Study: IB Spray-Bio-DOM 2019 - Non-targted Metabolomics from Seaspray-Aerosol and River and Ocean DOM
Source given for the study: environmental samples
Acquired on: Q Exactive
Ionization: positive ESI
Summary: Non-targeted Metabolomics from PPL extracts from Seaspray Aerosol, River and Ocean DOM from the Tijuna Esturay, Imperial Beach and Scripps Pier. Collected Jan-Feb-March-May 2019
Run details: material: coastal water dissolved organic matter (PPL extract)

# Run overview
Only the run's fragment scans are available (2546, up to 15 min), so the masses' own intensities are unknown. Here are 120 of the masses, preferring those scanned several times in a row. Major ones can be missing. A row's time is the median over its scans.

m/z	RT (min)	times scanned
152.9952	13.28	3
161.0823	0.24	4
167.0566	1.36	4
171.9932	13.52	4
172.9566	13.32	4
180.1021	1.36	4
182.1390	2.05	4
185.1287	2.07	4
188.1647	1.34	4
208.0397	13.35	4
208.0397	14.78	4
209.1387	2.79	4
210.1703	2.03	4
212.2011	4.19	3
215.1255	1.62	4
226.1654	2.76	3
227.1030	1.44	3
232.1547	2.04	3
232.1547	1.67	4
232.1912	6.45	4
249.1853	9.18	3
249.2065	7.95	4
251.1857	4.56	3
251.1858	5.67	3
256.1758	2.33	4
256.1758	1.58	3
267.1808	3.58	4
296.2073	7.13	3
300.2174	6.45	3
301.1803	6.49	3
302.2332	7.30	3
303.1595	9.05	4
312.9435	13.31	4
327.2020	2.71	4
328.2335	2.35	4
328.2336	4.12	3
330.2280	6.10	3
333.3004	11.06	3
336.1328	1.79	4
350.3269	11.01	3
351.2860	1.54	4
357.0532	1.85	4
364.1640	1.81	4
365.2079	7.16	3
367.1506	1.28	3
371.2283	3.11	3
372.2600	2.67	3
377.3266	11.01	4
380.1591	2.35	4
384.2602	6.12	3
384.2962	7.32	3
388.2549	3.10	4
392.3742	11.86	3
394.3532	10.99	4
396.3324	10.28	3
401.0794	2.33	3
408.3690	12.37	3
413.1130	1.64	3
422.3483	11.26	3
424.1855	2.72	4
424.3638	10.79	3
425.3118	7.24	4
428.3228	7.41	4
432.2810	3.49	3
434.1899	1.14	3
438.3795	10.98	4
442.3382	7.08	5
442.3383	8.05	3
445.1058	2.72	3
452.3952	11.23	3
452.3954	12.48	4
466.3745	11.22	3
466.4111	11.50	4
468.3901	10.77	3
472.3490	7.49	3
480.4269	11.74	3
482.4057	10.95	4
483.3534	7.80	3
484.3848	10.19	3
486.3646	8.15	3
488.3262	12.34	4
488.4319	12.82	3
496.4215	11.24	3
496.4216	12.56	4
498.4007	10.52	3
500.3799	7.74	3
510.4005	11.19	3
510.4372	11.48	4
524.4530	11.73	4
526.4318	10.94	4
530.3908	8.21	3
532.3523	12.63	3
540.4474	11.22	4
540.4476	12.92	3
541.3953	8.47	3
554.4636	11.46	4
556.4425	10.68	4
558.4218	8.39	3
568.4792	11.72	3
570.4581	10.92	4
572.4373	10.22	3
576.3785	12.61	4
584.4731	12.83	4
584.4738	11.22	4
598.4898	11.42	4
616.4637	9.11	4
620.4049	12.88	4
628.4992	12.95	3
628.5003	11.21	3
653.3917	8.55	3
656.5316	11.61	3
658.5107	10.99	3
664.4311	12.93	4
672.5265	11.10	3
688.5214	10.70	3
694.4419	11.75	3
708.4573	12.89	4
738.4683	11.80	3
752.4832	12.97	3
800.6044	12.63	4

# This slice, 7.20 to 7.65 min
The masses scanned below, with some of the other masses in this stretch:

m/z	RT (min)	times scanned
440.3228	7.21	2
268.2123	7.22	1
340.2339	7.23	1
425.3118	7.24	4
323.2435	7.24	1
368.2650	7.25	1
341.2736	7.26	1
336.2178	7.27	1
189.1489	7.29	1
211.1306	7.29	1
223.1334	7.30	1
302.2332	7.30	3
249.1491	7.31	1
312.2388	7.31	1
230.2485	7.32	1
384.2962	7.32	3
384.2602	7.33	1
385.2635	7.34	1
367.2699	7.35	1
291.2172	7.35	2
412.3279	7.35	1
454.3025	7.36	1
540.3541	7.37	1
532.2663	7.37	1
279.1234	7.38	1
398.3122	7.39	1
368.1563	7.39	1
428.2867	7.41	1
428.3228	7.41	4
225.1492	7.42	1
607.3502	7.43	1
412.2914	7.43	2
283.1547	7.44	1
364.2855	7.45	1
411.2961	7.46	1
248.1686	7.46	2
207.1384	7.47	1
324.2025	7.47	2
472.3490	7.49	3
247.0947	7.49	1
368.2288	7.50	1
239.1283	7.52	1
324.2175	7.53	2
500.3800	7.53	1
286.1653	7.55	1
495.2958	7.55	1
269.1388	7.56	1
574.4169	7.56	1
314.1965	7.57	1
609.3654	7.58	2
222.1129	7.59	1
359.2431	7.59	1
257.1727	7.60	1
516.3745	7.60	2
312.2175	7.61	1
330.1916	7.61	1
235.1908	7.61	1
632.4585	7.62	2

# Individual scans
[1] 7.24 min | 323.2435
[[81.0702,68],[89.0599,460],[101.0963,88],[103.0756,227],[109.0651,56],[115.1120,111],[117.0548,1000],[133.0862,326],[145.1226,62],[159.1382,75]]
Ion C16H35O6+, likely [M+H]+ of C16H34O6; structure open. Class: Organooxygen compounds.
Candidates for C16H34O6 [M+H]+, with the chance of each:
- CCCCCOCCOCCOCCOCCOCCOC 18%
- not listed 82%
Assigned peaks:
- 159.1382 C9H19O2+ loss of C7H16O4
- 145.1226 C8H17O2+ loss of C8H18O4
- 117.0548 C5H9O3+
- 115.1120 C7H15O+
- 109.0651 C7H9O+
- 103.0756 C5H11O2+
- 101.0963 C6H13O+
- 89.0599 C4H9O2+
- 81.0702 C6H9+

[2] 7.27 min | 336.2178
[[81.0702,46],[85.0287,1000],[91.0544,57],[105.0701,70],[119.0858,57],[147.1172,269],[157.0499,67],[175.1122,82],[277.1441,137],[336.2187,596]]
Ion formula C19H30NO4+; adduct and structure open. Class: Fatty Acyls.
Assigned peaks:
- 336.2187 precursor
- 277.1441 C16H21O4+ loss of C3H9N
- 175.1122 C12H15O+ loss of C7H15NO3
- 157.0499 C7H9O4+ loss of C12H21N
- 147.1172 C11H15+ loss of C8H15NO4
- 119.0858 C9H11+
- 105.0701 C8H9+
- 91.0544 C7H7+
- 85.0287 C4H5O2+
- 81.0702 C6H9+

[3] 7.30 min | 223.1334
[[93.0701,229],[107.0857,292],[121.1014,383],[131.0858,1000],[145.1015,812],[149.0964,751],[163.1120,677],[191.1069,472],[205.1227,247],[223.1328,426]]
Level 3: related to the [M+H]+ ion of Methyl jasmonate, CCC=CCC1C(=O)CCC1CC(=O)OC, with -H2 (-2.0157 Da). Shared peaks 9, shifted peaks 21. Ion C13H19O3+, neutral C13H18O3. Likely change: two fewer hydrogens (one more ring or double bond). The formula is firmer than the structure.
Assigned peaks:
- 223.1328 precursor
- 205.1227 C13H17O2+ loss of H2O
- 191.1069 C12H15O2+ loss of CH4O
- 163.1120 C11H15O+ loss of C2H4O2
- 149.0964 C10H13O+ loss of C3H6O2
- 145.1015 C11H13+ loss of C2H6O3
- 131.0858 C10H11+ loss of C3H8O3
- 121.1014 C9H13+ loss of C4H6O3
- 107.0857 C8H11+ loss of C5H8O3
- 93.0701 C7H9+ loss of C6H10O3

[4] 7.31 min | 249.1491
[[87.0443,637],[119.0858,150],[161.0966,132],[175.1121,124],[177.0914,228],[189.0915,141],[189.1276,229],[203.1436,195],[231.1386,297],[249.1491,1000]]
Ion C15H21O3+, likely [M+H]+ of C15H20O3; structure open.
Assigned peaks:
- 249.1491 precursor
- 231.1386 C15H19O2+ loss of H2O
- 203.1436 C14H19O+ loss of CH2O2
- 189.1276 C13H17O+ loss of C2H4O2
- 189.0915 C12H13O2+ loss of C3H8O
- 177.0914 C11H13O2+ loss of C4H8O
- 175.1121 C12H15O+ loss of C3H6O2
- 161.0966 C11H13O+ loss of C4H8O2
- 119.0858 C9H11+ loss of C6H10O3
- 87.0443 C4H7O2+ loss of C11H14O

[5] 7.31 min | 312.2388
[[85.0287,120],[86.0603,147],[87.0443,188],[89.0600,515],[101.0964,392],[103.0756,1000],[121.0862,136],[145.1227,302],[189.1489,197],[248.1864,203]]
Ion formula C14H34NO6+; adduct and structure open.
Assigned peaks:
- 248.1864 C12H26NO4+
- 145.1227 C8H17O2+
- 121.0862 C5H13O3+ loss of C9H21NO3
- 103.0756 C5H11O2+
- 101.0964 C6H13O+
- 89.0600 C4H9O2+
- 87.0443 C4H7O2+
- 85.0287 C4H5O2+

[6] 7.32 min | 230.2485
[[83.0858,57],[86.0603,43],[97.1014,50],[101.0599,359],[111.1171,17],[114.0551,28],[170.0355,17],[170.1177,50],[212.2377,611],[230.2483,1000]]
Ion C14H32NO+, likely [M+H]+ of C14H31NO; structure open.
Assigned peaks:
- 230.2483 precursor
- 212.2377 C14H30N+ loss of H2O
- 97.1014 C7H13+
- 83.0858 C6H11+

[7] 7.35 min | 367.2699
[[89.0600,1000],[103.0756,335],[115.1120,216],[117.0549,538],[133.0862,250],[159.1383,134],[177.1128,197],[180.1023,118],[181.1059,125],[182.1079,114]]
Ion C18H39O7+, likely [M+H]+ of C18H38O7; structure open. Class: Organooxygen compounds.
Assigned peaks:
- 177.1128 C8H17O4+ loss of C10H22O3
- 159.1383 C9H19O2+
- 117.0549 C5H9O3+
- 115.1120 C7H15O+
- 103.0756 C5H11O2+
- 89.0600 C4H9O2+

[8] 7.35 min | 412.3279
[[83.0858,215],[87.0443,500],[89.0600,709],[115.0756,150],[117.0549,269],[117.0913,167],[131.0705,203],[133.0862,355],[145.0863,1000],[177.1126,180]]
Ion C20H46NO7+, likely [M+NH4]+ of C20H42O7; structure open.
Assigned peaks:
- 177.1126 C8H17O4+
- 145.0863 C7H13O3+
- 131.0705 C6H11O3+
- 117.0913 C6H13O2+
- 117.0549 C5H9O3+
- 115.0756 C6H11O2+
- 89.0600 C4H9O2+
- 87.0443 C4H7O2+
- 83.0858 C6H11+

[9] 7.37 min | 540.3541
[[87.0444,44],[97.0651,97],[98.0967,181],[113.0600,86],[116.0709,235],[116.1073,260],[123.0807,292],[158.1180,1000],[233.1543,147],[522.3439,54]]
Ion C29H50NO8+, likely [M+H]+ of C29H49NO8; structure open.
Candidates, with the chance of each:
- Erythralosamine, CCC1OC(=O)C(C)C(O)C(C)C(OC2OC(C)CC(N(C)C)C2O)C2(C)CC(C)C3(OC1(C)C=C3C)O2 as [M+H]+ 23%
- CCC1OC(=O)C(C)C(=O)C(C)C(OC2OC(C)CC(N(C)C)C2O)C(C)CC(C)C(=O)C(C)=CC1(C)O as [M+H]+ 12%
- CCC(O)C(C)(O)C1OC(=O)C(C)C(O)C(C)C(OC2OC(C)CC(N(C)C)C2O)C2(C)CC(C)=C(O2)C1C as [M+H-H2O]+ 7%
- not listed 58%
Assigned peaks:
- 522.3439 C29H48NO7+ loss of H2O
- 233.1543 C15H21O2+
- 158.1180 C8H16NO2+
- 123.0807 C8H11O+
- 116.1073 C6H14NO+
- 116.0709 C5H10NO2+
- 113.0600 C6H9O2+
- 98.0967 C6H12N+
- 97.0651 C6H9O+
- 87.0444 C4H7O2+

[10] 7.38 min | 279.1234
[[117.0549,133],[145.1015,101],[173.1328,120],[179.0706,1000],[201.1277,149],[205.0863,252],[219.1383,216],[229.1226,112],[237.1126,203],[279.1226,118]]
Ion formula C15H19O5+; adduct and structure open.
Assigned peaks:
- 279.1226 precursor
- 237.1126 C13H17O4+ loss of C2H2O
- 205.0863 C12H13O3+ loss of C3H6O2
- 201.1277 C14H17O+ loss of CH2O4
- 179.0706 C10H11O3+ loss of C5H8O2
- 173.1328 C13H17+ loss of C2H2O5
- 145.1015 C11H13+ loss of C4H6O5
- 117.0549 C5H9O3+ loss of C10H10O2

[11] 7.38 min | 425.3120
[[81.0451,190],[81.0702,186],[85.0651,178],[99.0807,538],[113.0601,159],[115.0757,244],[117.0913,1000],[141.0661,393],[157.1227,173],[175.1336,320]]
Likely PPG (7), CC(O)COC(C)COC(C)COC(C)COC(C)COC(C)COC(C)CO or a close isomer (C21H44O8, [M+H]+).
Candidates for C21H44O8 [M+H]+, with the chance of each:
- PPG (7), CC(O)COC(C)COC(C)COC(C)COC(C)COC(C)COC(C)CO 29%
- CC(O)COCC(C)OCC(C)OCC(C)OCC(C)OCC(C)OCC(C)O 5%
- OCCCOCCCOCCCOCCCOCCCOCCCOCCCO 4%
- not listed 62%
Assigned peaks:
- 175.1336 C9H19O3+
- 157.1227 C9H17O2+
- 117.0913 C6H13O2+
- 115.0757 C6H11O2+
- 113.0601 C6H9O2+
- 99.0807 C6H11O+
- 85.0651 C5H9O+
- 81.0702 C6H9+

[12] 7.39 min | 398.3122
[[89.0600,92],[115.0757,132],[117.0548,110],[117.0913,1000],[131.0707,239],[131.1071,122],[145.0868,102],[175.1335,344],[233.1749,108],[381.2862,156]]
Ion C19H44NO7+, likely [M+NH4]+ of C19H40O7; structure open.
Candidates for C19H40O7 [M+NH4]+, with the chance of each:
- COCC(C)OCC(C)OCC(C)OCC(C)OCC(C)OCC(C)O 7%
- COCCCOCCCOCCCOCCCOCCCOCCCO 7%
- COC(C)COC(C)COC(C)COC(C)COC(C)COC(C)CO 4%
- not listed 82%
Assigned peaks:
- 381.2862 C19H41O7+ loss of NH3
- 175.1335 C9H19O3+
- 145.0868 C7H13O3+
- 131.1071 C7H15O2+
- 131.0707 C6H11O3+
- 117.0913 C6H13O2+
- 117.0548 C5H9O3+
- 115.0757 C6H11O2+
- 89.0600 C4H9O2+

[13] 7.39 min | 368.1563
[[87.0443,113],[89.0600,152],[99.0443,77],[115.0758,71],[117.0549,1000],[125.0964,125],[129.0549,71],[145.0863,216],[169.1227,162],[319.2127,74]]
Formula candidates: C14H26NO10+ 0.61. Top candidate: [M+NH4]+ of C14H22O10. Assuming C14H26NO10+: fragments: 169.1227 C10H17O2+, 145.0863 C7H13O3+, 129.0549 C6H9O3+, 125.0964 C8H13O+, 117.0549 C5H9O3+, 115.0758 C6H11O2+, 99.0443 C5H7O2+, 89.0600 C4H9O2+, 87.0443 C4H7O2+.

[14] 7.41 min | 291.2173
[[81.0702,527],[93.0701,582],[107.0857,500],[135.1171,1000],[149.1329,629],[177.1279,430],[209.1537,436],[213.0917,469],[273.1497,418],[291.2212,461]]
Ion C15H31O5+, likely [M+H]+ of C15H30O5; structure open. A better scan would help confirm this.
Assigned peaks:
- 209.1537 C13H21O2+
- 177.1279 C12H17O+
- 149.1329 C11H17+
- 135.1171 C10H15+
- 107.0857 C8H11+
- 93.0701 C7H9+
- 81.0702 C6H9+

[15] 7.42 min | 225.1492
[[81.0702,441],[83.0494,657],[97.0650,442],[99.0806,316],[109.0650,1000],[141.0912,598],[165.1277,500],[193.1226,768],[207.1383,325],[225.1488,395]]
Ion C13H21O3+, likely [M+H]+ of C13H20O3; structure open.
Assigned peaks:
- 225.1488 precursor
- 207.1383 C13H19O2+ loss of H2O
- 193.1226 C12H17O2+ loss of CH4O
- 165.1277 C11H17O+ loss of C2H4O2
- 141.0912 C8H13O2+ loss of C5H8O
- 109.0650 C7H9O+ loss of C6H12O2
- 99.0806 C6H11O+ loss of C7H10O2
- 97.0650 C6H9O+ loss of C7H12O2
- 83.0494 C5H7O+ loss of C8H14O2
- 81.0702 C6H9+ loss of C7H12O3

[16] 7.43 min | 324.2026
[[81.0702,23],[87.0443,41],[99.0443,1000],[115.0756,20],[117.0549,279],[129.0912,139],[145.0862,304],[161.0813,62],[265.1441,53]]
Ion C14H30NO7+, likely [M+NH4]+ of C14H26O7; structure open.
Assigned peaks:
- 161.0813 C7H13O4+ loss of C7H17NO3
- 145.0862 C7H13O3+ loss of C7H17NO4
- 129.0912 C7H13O2+ loss of C7H17NO5
- 117.0549 C5H9O3+
- 99.0443 C5H7O2+
- 87.0443 C4H7O2+

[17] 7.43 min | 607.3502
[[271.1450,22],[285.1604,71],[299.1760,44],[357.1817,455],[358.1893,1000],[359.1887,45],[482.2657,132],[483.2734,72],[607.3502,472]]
Best ion formula, uncertain: C34H47N4O6+.
Candidates for C34H46N4O6 [M+H]+, with the chance of each:
- CCC1=C(C)C(Cc2[nH]c(C=C3N=C(CC4NC(=O)C(C)C4CC)C(C)=C3CCC(=O)O)c(CCC(=O)OC)c2C)NC1=O (in silico) 14%
- CCC1=C(C)C(Cc2[nH]c(C=C3N=C(CC4NC(=O)C(C)C4CC)C(C)=C3CCC(=O)OC)c(CCC(=O)O)c2C)NC1=O (in silico) 3%
- not listed 83%
Assigned peaks:
- 607.3502 precursor
- 482.2657 C27H36N3O5+ loss of C7H11NO
- 358.1893 C20H26N2O4+•
- 357.1817 C20H25N2O4+
- 299.1760 C18H23N2O2+
- 285.1604 C17H21N2O2+

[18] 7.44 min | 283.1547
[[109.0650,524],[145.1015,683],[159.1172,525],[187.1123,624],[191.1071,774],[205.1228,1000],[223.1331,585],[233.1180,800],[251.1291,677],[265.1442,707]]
Ion formula C15H23O5+; adduct and structure open.
Assigned peaks:
- 265.1442 C15H21O4+ loss of H2O
- 251.1291 C14H19O4+ loss of CH4O
- 233.1180 C14H17O3+
- 223.1331 C13H19O3+ loss of C2H4O2
- 205.1228 C13H17O2+ loss of C2H6O3
- 191.1071 C12H15O2+ loss of C3H8O3
- 187.1123 C13H15O+
- 159.1172 C12H15+ loss of C3H8O5
- 145.1015 C11H13+ loss of C4H10O5
- 109.0650 C7H9O+ loss of C8H14O4

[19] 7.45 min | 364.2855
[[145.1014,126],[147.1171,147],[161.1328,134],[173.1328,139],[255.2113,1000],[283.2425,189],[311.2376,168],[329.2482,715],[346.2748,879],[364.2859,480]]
Ion formula C22H38NO3+; adduct and structure open. Class: Steroids and steroid derivatives.
Assigned peaks:
- 364.2859 precursor
- 346.2748 C22H36NO2+ loss of H2O
- 329.2482 C22H33O2+ loss of H2O + NH3
- 311.2376 C22H31O+ loss of 2 H2O + NH3
- 283.2425 C21H31+
- 255.2113 C19H27+
- 173.1328 C13H17+ loss of C9H21NO3
- 161.1328 C12H17+
- 147.1171 C11H15+
- 145.1014 C11H13+

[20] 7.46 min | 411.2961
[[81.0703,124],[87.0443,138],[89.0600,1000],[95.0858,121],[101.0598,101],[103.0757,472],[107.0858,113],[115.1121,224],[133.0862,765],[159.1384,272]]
Ion C20H43O8+, likely [M+H]+ of C20H42O8; structure open.
Assigned peaks:
- 159.1384 C9H19O2+
- 115.1121 C7H15O+
- 107.0858 C8H11+
- 103.0757 C5H11O2+
- 101.0598 C5H9O2+
- 95.0858 C7H11+
- 89.0600 C4H9O2+
- 87.0443 C4H7O2+
- 81.0703 C6H9+

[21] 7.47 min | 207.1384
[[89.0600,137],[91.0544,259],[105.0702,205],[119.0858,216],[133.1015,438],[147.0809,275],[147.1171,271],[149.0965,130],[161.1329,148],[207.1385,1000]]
Appears at about the same time as scan 15, and together they fit one molecule, C13H20O3, as [M+H]+ there and [M+H-H2O]+ here. That would make the ion C13H19O2+.
Assigned peaks:
- 207.1385 precursor
- 161.1329 C12H17+ loss of CH2O2
- 149.0965 C10H13O+ loss of C3H6O
- 147.1171 C11H15+ loss of C2H4O2
- 147.0809 C10H11O+ loss of C3H8O
- 119.0858 C9H11+ loss of C4H8O2
- 105.0702 C8H9+ loss of C5H10O2
- 91.0544 C7H7+ loss of C6H12O2

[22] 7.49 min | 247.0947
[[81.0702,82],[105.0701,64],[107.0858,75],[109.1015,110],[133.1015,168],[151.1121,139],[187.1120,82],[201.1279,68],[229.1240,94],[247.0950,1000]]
Ion formula C12H16NaO4+; adduct and structure open. Another ion of the same compound would help confirm this.
Assigned peaks:
- 247.0950 precursor
- 151.1121 C10H15O+ loss of C2HNaO3
- 109.1015 C8H13+ loss of C4H3NaO4
- 107.0858 C8H11+ loss of C4H5NaO4
- 105.0701 C8H9+ loss of C4H7NaO4
- 81.0702 C6H9+ loss of C6H7NaO4

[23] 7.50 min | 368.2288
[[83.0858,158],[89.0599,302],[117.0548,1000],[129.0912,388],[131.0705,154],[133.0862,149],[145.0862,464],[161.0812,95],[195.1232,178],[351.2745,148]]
Ion C16H34NO8+, likely [M+NH4]+ of C16H30O8; structure open.
Candidates for C16H30O8 [M+NH4]+, with the chance of each:
- CCOC(=O)CCOCCOCCOCCOCCC(=O)OCC 10%
- not listed 90%
Assigned peaks:
- 195.1232 C8H19O5+ loss of C8H15NO3
- 161.0812 C7H13O4+
- 145.0862 C7H13O3+
- 131.0705 C6H11O3+
- 129.0912 C7H13O2+
- 117.0548 C5H9O3+
- 89.0599 C4H9O2+
- 83.0858 C6H11+

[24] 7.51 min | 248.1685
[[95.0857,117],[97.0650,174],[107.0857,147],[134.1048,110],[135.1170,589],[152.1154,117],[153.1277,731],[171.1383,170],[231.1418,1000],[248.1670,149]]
Ion formula C12H26NO2S+; adduct and structure open.
Assigned peaks:
- 248.1670 precursor
- 231.1418 C12H23O2S+ loss of NH3
- 171.1383 C10H19O2+ loss of C2H7NS
- 153.1277 C10H17O+
- 135.1170 C10H15+
- 107.0857 C8H11+
- 97.0650 C6H9O+
- 95.0857 C7H11+

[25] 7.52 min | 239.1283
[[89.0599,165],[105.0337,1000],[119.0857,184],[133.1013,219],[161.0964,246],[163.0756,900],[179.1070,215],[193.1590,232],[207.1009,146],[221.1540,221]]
Ion C13H19O4+, likely [M+H]+ of C13H18O4; structure open. Class: Benzene and substituted derivatives.
Assigned peaks:
- 207.1009 C12H15O3+ loss of CH4O
- 179.1070 C11H15O2+ loss of C2H4O2
- 163.0756 C10H11O2+ loss of C3H8O2
- 161.0964 C11H13O+ loss of C2H6O3
- 119.0857 C9H11+ loss of C4H8O4
- 105.0337 C7H5O+ loss of C6H14O3
- 89.0599 C4H9O2+ loss of C9H10O2

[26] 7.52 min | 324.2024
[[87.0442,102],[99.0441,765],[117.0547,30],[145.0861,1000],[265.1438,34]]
Ion C14H30NO7+, likely [M+NH4]+ of C14H26O7; structure open.
Assigned peaks:
- 145.0861 C7H13O3+ loss of C7H17NO4
- 99.0441 C5H7O2+
- 87.0442 C4H7O2+

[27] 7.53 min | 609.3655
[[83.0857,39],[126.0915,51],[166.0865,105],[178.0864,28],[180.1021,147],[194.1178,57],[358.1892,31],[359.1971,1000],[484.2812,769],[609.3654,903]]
Ion C34H49N4O6+, likely [M+H]+ of C34H48N4O6; structure open.
Candidates for C34H48N4O6 [M+H]+, with the chance of each:
- CCC1C(=O)NC(C(C)C2=NC(=Cc3[nH]c(CC4NC(=O)C(C)C4CC)c(C)c3CCC(=O)O)C(CCC(=O)O)=C2C)C1C 16%
- CCC1=C(C)C(Cc2[nH]c(CC3N=C(CC4NC(=O)C(C)C4CC)C(C)=C3CCC(=O)O)c(CCC(=O)OC)c2C)NC1=O (in silico) 4%
- not listed 80%
Assigned peaks:
- 609.3654 precursor
- 484.2812 C27H38N3O5+ loss of C7H11NO
- 359.1971 C20H27N2O4+
- 194.1178 C11H16NO2+
- 180.1021 C10H14NO2+
- 166.0865 C9H12NO2+
- 126.0915 C7H12NO+

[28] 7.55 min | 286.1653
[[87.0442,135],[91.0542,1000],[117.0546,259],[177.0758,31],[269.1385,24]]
Ion formula C14H24NO5+; adduct and structure open.
Assigned peaks:
- 117.0546 C5H9O3+ loss of C9H15NO2
- 91.0542 C7H7+ loss of C7H17NO5
- 87.0442 C4H7O2+ loss of C10H17NO3

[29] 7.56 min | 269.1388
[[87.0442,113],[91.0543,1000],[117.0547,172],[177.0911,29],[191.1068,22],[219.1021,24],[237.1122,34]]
Ion C14H21O5+, likely [M+H]+ of C14H20O5; structure open.
Assigned peaks:
- 117.0547 C5H9O3+ loss of C9H12O2
- 91.0543 C7H7+ loss of C7H14O5
- 87.0442 C4H7O2+ loss of C10H14O3

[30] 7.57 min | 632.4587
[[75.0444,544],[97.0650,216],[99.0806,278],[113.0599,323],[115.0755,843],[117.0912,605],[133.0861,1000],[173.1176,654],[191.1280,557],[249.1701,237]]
Tentatively CC(O)COC(C)COC(C)COC(COCC(C)OCC(C)OC(C)CO)COCC(C)OCC(C)OC(C)CO or a related isomer (C30H62O12, [M+NH4]+).
Assigned peaks:
- 249.1701 C12H25O5+
- 191.1280 C9H19O4+
- 173.1176 C9H17O3+
- 117.0912 C6H13O2+
- 115.0755 C6H11O2+
- 113.0599 C6H9O2+
- 99.0806 C6H11O+
- 97.0650 C6H9O+
- 75.0444 C3H7O2+

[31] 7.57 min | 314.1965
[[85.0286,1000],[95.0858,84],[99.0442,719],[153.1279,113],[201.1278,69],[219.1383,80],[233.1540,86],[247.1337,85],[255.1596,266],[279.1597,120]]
acylcarnitine; CAR 9:2;O; C16H27NO5; [M+H]+.
Assigned peaks:
- 279.1597 C16H23O4+ loss of H2O + NH3
- 255.1596 C14H23O4+ loss of C2H5NO
- 247.1337 C15H19O3+
- 233.1540 C15H21O2+
- 219.1383 C14H19O2+
- 201.1278 C14H17O+
- 153.1279 C10H17O+ loss of C6H11NO4
- 99.0442 C5H7O2+
- 95.0858 C7H11+
- 85.0286 C4H5O2+

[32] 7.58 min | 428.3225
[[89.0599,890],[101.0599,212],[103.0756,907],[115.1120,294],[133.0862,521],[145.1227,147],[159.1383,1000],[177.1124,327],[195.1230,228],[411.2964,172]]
Comes out with scan 20, and together they fit one molecule, C20H42O8, as [M+H]+ there and [M+NH4]+ here. So this ion is probably C20H46NO8+.
Candidates for C20H42O8 [M+NH4]+, with the chance of each:
- CCC(C)COCCOCCOCCOCCOCCOCCOCCOC 7%
- CCCCCOCCOCCOCCOCCOCCOCCOCCOC 6%
- not listed 87%
Assigned peaks:
- 411.2964 C20H43O8+ loss of NH3
- 195.1230 C8H19O5+
- 177.1124 C8H17O4+
- 159.1383 C9H19O2+
- 145.1227 C8H17O2+
- 115.1120 C7H15O+
- 103.0756 C5H11O2+
- 101.0599 C5H9O2+
- 89.0599 C4H9O2+

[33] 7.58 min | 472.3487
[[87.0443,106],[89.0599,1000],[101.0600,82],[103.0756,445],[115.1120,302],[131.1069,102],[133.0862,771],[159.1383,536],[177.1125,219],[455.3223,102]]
Ion C22H50NO9+, likely [M+NH4]+ of C22H46O9; structure open.
Assigned peaks:
- 455.3223 C22H47O9+ loss of NH3
- 177.1125 C8H17O4+
- 159.1383 C9H19O2+
- 131.1069 C7H15O2+
- 115.1120 C7H15O+
- 103.0756 C5H11O2+
- 101.0600 C5H9O2+
- 89.0599 C4H9O2+
- 87.0443 C4H7O2+

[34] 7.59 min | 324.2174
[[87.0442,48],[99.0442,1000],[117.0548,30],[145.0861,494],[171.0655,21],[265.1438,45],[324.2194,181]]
Ion formula C18H30NO4+; adduct and structure open.
Assigned peaks:
- 324.2194 precursor
- 265.1438 C15H21O4+ loss of C3H9N
- 145.0861 C7H13O3+ loss of C11H17NO
- 99.0442 C5H7O2+
- 87.0442 C4H7O2+

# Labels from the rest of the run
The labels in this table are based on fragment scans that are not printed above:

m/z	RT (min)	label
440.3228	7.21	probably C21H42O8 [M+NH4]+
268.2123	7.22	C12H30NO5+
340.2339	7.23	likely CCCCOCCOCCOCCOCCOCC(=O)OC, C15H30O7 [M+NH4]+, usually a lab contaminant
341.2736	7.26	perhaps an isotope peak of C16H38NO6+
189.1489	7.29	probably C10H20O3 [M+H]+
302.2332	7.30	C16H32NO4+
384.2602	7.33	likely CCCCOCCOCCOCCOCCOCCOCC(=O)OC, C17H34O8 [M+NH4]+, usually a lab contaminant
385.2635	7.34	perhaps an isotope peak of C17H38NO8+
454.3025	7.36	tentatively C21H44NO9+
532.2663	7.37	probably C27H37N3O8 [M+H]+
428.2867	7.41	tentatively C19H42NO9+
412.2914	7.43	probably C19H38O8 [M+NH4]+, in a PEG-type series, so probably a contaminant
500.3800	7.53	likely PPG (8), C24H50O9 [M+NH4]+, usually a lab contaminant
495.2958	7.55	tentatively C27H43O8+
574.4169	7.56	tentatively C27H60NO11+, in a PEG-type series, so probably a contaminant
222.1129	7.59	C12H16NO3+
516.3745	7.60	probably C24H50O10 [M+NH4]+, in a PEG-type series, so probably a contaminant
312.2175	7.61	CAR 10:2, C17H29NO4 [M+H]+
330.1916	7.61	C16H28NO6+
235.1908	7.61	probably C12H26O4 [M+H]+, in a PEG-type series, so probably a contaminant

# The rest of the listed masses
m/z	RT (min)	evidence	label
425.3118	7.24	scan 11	likely PPG (7) or an isomer, C21H44O8 [M+H]+, usually a lab contaminant
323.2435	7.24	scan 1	probably C16H34O6 [M+H]+, in a PEG-type series, so probably a contaminant
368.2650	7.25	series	likely an ethoxylated polymer, in a series with steps of C2H4O
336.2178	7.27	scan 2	C19H30NO4+
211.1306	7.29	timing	probably [M+Na]+ of the molecule that gives 189.1489 (C10H20O3)
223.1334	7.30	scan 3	probably C13H18O3 [M+H]+
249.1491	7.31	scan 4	probably C15H20O3 [M+H]+
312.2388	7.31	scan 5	C14H34NO6+
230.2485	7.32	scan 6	probably C14H31NO [M+H]+
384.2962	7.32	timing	probably [M+NH4]+ of the molecule that gives 367.2699 (C18H38O7), in a PEG-type series, so probably a contaminant
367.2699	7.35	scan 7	probably C18H38O7 [M+H]+, in a PEG-type series, so probably a contaminant
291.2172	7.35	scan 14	probably C15H30O5 [M+H]+
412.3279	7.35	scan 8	probably C20H42O7 [M+NH4]+
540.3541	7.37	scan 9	probably C29H49NO8 [M+H]+
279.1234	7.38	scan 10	C15H19O5+
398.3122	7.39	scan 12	probably C19H40O7 [M+NH4]+, in a PEG-type series, so probably a contaminant
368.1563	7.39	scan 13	unknown
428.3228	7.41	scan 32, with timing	probably [M+NH4]+ of the molecule that gives 411.2961 (C20H42O8), in a PEG-type series, so probably a contaminant
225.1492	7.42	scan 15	probably C13H20O3 [M+H]+
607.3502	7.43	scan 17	tentatively C34H47N4O6+
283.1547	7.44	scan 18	C15H23O5+
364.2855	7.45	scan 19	C22H38NO3+
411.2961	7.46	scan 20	probably C20H42O8 [M+H]+, in a PEG-type series, so probably a contaminant
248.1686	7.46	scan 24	C12H26NO2S+
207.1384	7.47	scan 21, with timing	probably [M+H-H2O]+ of the molecule that gives 225.1492 (C13H20O3)
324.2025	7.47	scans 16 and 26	probably C14H26O7 [M+NH4]+
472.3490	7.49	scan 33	probably C22H46O9 [M+NH4]+, in a PEG-type series, so probably a contaminant
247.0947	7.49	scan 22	probably C12H16NaO4+
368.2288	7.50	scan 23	probably C16H30O8 [M+NH4]+
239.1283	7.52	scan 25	probably C13H18O4 [M+H]+
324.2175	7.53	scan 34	C18H30NO4+
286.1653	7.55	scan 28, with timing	probably [M+NH4]+ of the molecule that gives 269.1388 (C14H20O5)
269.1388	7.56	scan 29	probably C14H20O5 [M+H]+
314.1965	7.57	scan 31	CAR 9:2;O, C16H27NO5 [M+H]+
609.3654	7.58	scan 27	probably C34H48N4O6 [M+H]+
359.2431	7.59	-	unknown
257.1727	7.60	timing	probably [M+Na]+ of the molecule that gives 235.1908 (C12H26O4), in a PEG-type series, so probably a contaminant
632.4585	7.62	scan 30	tentatively CC(O)COC(C)COC(C)COC(COCC(C)OCC(C)OC(C)CO)COCC(C)OCC(C)OC(C)CO or an isomer, C30H62O12 [M+NH4]+, usually a lab contaminant

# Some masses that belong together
- At 7.29 min, 2 masses probably come from one molecule, C10H20O3: 189.1489 [M+H]+ and 211.1306 [M+Na]+.
- At 7.35 min, 2 masses probably come from one molecule, C18H38O7, in a PEG-type series, so probably a contaminant: 367.2699 [M+H]+ and 384.2962 [M+NH4]+.
- At 7.42 min, 2 masses probably come from one molecule, C13H20O3: 225.1492 [M+H]+ and 207.1384 [M+H-H2O]+.
- At 7.46 min, 2 masses probably come from one molecule, C20H42O8, in a PEG-type series, so probably a contaminant: 411.2961 [M+H]+ and 428.3228 [M+NH4]+.
- At 7.56 min, 2 masses probably come from one molecule, C14H20O5: 269.1388 [M+H]+ and 286.1653 [M+NH4]+.
- At 7.61 min, 2 masses probably come from one molecule, C12H26O4, in a PEG-type series, so probably a contaminant: 235.1908 [M+H]+ and 257.1727 [M+Na]+.